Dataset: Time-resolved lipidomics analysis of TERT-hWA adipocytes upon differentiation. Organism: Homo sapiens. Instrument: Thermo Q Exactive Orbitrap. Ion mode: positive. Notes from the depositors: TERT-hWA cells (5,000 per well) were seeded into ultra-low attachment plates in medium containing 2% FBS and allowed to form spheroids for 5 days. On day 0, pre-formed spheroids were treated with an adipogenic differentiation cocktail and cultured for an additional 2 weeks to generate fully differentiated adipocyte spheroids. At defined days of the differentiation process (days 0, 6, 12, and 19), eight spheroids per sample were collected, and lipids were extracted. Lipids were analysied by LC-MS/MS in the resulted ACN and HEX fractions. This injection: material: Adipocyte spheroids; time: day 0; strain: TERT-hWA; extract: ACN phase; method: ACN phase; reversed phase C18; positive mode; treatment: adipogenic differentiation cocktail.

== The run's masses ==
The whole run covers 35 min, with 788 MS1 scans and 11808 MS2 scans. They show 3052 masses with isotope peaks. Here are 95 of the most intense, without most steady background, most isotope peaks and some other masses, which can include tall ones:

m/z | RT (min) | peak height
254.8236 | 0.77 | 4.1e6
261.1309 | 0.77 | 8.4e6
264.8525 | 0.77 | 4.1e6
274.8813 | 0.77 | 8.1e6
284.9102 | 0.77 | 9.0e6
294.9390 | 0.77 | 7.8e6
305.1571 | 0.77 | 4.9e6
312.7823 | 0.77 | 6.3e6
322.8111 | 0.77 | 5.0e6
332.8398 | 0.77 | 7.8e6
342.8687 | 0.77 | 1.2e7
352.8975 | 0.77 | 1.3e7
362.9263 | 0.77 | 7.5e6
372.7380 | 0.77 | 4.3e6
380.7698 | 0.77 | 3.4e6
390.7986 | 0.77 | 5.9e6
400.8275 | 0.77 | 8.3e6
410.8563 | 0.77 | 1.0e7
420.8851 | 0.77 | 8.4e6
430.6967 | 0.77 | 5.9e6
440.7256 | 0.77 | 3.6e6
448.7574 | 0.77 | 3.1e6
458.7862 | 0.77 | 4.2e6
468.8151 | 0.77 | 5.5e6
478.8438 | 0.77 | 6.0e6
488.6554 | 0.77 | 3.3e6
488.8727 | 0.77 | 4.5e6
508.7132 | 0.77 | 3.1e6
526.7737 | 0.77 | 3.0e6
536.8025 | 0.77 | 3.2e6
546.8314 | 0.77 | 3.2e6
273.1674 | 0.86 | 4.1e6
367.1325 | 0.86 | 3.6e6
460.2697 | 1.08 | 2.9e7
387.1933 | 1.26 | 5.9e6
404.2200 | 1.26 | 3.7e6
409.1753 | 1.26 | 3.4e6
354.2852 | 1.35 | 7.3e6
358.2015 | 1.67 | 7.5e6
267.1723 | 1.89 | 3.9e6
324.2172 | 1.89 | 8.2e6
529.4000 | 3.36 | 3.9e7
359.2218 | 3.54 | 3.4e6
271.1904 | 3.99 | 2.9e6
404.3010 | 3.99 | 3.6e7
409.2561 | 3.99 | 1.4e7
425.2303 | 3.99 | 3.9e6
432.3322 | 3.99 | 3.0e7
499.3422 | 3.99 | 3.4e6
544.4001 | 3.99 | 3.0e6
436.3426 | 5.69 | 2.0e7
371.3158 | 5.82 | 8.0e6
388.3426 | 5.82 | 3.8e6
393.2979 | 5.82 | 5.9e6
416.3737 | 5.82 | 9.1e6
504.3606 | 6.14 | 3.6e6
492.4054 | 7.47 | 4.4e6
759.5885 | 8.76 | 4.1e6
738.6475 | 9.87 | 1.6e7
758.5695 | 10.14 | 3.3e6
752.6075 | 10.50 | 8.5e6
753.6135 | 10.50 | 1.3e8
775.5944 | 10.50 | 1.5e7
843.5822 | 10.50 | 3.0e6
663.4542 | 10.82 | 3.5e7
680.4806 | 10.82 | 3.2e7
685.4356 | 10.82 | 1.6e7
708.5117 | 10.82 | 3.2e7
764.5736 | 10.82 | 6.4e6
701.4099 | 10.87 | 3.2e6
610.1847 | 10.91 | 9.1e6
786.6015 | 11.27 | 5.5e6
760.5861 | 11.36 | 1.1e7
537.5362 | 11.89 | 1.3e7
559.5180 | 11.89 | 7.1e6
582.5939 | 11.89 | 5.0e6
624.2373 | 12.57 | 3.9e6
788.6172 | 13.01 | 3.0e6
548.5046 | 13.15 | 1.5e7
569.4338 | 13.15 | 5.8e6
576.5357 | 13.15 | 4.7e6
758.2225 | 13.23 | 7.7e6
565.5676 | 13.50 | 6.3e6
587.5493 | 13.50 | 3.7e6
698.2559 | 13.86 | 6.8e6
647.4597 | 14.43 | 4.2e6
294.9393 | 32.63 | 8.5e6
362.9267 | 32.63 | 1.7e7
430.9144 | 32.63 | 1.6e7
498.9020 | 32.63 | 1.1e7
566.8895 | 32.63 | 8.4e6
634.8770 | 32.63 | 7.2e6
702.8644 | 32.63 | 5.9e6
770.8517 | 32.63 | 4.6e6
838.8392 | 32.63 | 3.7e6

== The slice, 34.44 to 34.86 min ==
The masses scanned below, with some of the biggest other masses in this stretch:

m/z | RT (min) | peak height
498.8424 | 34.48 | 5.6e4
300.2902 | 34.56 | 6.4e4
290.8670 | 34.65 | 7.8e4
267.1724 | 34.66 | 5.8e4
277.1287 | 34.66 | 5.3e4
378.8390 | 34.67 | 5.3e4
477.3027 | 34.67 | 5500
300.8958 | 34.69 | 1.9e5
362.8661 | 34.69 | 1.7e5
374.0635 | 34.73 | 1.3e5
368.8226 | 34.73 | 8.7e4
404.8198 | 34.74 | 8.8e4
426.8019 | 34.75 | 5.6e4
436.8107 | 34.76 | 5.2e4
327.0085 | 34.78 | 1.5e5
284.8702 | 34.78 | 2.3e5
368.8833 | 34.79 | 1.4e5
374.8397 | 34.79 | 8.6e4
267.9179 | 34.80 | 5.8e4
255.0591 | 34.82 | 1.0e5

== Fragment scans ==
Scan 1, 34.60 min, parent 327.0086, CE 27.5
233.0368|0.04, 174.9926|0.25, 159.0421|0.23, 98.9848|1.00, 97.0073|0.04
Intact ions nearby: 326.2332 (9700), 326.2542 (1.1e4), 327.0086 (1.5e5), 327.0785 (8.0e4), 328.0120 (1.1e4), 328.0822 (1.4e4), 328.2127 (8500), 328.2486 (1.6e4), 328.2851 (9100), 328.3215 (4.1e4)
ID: Best ion formula, uncertain: C9H19Cl3O4P+.

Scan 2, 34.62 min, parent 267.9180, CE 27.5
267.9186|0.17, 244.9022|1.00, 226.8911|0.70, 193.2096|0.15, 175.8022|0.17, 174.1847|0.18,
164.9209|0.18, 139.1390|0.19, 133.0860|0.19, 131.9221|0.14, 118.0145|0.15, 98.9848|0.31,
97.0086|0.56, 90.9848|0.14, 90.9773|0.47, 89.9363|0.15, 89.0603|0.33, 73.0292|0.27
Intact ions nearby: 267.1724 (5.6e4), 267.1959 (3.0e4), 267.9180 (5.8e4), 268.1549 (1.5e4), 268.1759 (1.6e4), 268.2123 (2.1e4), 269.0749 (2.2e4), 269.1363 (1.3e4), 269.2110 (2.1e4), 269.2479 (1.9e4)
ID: Likely inorganic or metal-containing ion. The spectrum may be mixed.

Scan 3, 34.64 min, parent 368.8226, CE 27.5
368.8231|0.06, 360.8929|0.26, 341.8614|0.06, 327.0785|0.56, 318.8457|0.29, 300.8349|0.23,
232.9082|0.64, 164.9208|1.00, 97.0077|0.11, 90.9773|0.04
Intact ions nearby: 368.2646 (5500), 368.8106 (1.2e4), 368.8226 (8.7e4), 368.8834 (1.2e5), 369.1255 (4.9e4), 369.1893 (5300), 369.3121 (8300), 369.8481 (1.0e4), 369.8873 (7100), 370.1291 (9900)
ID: Likely inorganic or metal-containing ion. The spectrum may be mixed.

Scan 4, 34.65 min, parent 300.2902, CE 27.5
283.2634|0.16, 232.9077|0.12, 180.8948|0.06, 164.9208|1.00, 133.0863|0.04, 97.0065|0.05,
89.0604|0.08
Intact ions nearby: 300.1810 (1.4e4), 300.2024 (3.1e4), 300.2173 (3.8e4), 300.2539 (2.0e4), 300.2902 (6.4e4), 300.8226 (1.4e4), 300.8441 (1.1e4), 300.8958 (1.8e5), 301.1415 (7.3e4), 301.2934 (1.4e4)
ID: Best ion formula, uncertain: C18H38NO2+. Some main peaks are unassigned, so the spectrum may be mixed. The spectrum may be mixed.

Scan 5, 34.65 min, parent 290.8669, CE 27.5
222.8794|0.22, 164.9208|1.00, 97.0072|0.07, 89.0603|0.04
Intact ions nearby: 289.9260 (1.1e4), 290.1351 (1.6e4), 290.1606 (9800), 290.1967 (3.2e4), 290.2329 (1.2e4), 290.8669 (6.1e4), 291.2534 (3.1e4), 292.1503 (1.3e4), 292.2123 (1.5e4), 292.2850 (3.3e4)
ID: Likely inorganic or metal-containing ion.

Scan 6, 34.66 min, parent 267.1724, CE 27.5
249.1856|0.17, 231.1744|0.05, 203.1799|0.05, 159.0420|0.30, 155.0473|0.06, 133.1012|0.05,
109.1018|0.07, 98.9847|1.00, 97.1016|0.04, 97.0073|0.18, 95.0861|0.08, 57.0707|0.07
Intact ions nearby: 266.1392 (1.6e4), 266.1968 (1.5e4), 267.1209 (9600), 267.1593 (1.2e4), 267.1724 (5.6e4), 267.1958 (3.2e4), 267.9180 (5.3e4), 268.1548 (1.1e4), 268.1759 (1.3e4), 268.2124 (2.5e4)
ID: [M+H]+ of C12H27O4P; best candidate, uncertain: Tributyl phosphate, CCCCOP(=O)(OCCCC)OCCCC. Class: Organic phosphoric acids and derivatives. A better scan would help confirm this. The spectrum may be mixed.
Candidates for C12H27O4P [M+H]+, with the chance of each:
- Tributyl phosphate, CCCCOP(=O)(OCCCC)OCCCC, p=0.55
- Triisobutyl phosphate, CC(C)COP(=O)(OCC(C)C)OCC(C)C, p=0.05
- other, p=0.40
Fragment ions:
- 155.0473 C4H12O4P+
- 133.1012 C10H13+
- 109.1018 C8H13+
- 98.9847 H4O4P+
- 97.1016 C7H13+
- 95.0861 C7H11+
- 57.0707 C4H9+

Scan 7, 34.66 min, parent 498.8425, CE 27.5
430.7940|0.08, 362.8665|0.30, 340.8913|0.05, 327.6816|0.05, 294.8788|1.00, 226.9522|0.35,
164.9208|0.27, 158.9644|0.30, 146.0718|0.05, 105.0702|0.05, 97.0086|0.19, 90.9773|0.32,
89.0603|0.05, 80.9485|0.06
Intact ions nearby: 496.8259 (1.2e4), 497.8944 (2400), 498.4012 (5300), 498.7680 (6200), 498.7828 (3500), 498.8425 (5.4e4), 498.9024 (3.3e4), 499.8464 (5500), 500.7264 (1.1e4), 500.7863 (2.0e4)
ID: Likely inorganic or metal-containing ion.

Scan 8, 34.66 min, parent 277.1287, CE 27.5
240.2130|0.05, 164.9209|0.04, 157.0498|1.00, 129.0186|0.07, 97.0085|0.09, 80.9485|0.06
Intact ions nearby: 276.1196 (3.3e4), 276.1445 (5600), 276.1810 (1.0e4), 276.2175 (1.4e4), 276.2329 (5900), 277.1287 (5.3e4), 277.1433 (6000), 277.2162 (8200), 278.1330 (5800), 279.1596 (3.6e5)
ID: Tentatively Triethyl citrate, CCOC(=O)CC(O)(CC(=O)OCC)C(=O)OCC or a related isomer (C12H20O7, [M+H]+).
Candidates for C12H20O7 [M+H]+, with the chance of each:
- Triethyl citrate, CCOC(=O)CC(O)(CC(=O)OCC)C(=O)OCC, p=0.43
- other, p=0.57
Fragment ions:
- 157.0498 C7H9O4+
- 129.0186 C5H5O4+

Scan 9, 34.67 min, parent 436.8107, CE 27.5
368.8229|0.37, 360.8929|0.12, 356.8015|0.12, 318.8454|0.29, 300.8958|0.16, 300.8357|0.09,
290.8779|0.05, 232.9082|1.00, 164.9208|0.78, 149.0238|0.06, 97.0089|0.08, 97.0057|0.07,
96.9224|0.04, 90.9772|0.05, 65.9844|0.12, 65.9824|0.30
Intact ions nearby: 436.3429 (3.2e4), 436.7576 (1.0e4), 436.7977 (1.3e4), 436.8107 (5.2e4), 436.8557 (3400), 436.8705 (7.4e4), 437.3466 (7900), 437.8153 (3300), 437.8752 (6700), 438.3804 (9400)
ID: Likely inorganic or metal-containing ion. The spectrum may be mixed.

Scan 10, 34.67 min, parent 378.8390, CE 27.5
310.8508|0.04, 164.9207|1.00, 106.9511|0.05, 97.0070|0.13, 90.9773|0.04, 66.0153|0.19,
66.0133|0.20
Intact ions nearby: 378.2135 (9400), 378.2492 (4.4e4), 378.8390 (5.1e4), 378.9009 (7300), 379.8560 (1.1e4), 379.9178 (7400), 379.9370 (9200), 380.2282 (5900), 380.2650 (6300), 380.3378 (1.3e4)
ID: Likely inorganic or metal-containing ion. A better scan would help confirm this.

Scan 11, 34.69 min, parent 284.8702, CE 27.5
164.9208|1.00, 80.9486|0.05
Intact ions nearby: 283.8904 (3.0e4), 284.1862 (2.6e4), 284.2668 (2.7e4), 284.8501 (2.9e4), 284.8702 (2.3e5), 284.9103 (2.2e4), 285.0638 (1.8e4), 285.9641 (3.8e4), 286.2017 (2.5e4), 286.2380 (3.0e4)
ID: Likely inorganic or metal-containing ion.

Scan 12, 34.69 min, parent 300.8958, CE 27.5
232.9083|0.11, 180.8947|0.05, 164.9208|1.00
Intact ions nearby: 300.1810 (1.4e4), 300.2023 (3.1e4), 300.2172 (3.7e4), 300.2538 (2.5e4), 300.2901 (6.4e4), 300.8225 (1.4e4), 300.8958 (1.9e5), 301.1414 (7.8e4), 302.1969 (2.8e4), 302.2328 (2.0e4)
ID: Likely inorganic or metal-containing ion.

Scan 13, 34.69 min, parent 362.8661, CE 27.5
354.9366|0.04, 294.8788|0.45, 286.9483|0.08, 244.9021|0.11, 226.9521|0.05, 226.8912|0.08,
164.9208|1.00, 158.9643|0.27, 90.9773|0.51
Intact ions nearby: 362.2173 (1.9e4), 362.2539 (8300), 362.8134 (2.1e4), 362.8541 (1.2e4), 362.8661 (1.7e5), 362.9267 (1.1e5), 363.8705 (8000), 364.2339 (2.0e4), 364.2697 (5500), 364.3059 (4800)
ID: Likely inorganic or metal-containing ion.

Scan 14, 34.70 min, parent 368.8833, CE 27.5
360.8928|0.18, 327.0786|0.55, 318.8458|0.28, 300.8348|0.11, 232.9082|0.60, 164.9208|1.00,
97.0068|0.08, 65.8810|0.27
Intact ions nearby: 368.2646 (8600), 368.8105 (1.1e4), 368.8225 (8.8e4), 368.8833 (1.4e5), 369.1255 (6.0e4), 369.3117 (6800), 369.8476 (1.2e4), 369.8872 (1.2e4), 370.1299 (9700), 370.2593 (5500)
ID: Likely inorganic or metal-containing ion. The spectrum may be mixed.

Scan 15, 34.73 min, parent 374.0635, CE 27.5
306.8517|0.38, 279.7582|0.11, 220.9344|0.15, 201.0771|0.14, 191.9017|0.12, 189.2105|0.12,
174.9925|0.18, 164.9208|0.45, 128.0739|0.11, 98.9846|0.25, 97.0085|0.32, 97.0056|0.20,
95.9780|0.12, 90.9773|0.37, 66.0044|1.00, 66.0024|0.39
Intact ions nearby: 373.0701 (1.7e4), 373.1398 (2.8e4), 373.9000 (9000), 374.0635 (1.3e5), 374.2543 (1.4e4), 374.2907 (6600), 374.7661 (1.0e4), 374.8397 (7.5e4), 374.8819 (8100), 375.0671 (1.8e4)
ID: Likely inorganic or metal-containing ion. A better scan would help confirm this.

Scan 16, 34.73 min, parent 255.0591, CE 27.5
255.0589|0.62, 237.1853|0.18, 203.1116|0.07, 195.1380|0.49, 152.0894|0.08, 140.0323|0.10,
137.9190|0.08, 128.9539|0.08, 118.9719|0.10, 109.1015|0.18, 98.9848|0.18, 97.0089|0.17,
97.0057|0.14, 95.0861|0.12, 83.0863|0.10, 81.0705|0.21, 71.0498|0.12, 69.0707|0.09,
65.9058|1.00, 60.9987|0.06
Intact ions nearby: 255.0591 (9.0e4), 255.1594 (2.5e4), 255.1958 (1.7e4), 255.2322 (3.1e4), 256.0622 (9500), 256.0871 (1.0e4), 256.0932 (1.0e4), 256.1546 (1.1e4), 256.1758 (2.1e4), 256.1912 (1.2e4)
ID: Formula: undetermined. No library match. The spectrum may be mixed.

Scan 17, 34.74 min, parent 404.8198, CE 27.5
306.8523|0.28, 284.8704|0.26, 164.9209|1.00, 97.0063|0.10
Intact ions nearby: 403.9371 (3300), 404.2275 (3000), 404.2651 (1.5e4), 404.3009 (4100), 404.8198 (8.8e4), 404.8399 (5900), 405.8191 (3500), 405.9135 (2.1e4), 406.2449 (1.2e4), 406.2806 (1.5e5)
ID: Likely inorganic or metal-containing ion.

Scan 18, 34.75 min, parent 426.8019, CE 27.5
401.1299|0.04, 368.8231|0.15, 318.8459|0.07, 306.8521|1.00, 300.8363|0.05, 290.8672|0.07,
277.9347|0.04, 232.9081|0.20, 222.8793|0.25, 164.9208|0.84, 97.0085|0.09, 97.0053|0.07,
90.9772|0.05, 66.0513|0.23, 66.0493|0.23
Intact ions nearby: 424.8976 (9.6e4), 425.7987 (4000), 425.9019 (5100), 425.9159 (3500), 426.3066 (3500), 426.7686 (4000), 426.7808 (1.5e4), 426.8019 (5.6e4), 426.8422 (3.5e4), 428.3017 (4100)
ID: Likely inorganic or metal-containing ion. The spectrum may be mixed.

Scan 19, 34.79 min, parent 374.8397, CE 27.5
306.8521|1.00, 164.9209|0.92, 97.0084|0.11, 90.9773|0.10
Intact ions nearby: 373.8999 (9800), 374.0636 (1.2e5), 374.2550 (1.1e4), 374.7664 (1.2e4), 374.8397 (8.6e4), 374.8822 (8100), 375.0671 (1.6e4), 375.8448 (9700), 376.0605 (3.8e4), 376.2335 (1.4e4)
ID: Likely inorganic or metal-containing ion.

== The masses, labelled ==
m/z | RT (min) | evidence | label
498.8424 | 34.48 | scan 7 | probably an inorganic or metal-containing ion
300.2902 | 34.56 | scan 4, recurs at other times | tentatively C18H38NO2+ (the spectrum may be mixed) (perhaps background, or a peak's tail)
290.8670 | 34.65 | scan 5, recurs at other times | probably an inorganic or metal-containing ion (perhaps background, or a peak's tail)
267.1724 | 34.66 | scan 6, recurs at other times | tentatively Tributyl phosphate, C12H27O4P [M+H]+ (the spectrum may be mixed), usually a lab contaminant (perhaps background, or a peak's tail)
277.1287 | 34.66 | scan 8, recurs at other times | tentatively Triethyl citrate or an isomer, C12H20O7 [M+H]+, usually a lab contaminant (perhaps background, or a peak's tail)
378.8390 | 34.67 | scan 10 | probably an inorganic or metal-containing ion
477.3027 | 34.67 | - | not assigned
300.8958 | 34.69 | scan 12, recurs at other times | probably an inorganic or metal-containing ion (perhaps background, or a peak's tail)
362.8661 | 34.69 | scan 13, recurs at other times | probably an inorganic or metal-containing ion (perhaps background, or a peak's tail)
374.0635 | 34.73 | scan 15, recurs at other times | probably an inorganic or metal-containing ion (perhaps background, or a peak's tail)
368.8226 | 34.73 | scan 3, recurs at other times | probably an inorganic or metal-containing ion (perhaps background, or a peak's tail)
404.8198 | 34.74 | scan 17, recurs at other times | probably an inorganic or metal-containing ion (perhaps background, or a peak's tail)
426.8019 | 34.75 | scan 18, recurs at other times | probably an inorganic or metal-containing ion (perhaps background, or a peak's tail)
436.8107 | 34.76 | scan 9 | probably an inorganic or metal-containing ion
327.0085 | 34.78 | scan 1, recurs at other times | tentatively C9H19Cl3O4P+ (perhaps background, or a peak's tail)
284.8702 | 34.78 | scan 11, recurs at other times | probably an inorganic or metal-containing ion (perhaps background, or a peak's tail)
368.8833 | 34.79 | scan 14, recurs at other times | probably an inorganic or metal-containing ion (perhaps background, or a peak's tail)
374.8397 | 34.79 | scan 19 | probably an inorganic or metal-containing ion
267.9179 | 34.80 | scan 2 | probably an inorganic or metal-containing ion
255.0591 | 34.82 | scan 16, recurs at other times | not assigned (perhaps background, or a peak's tail)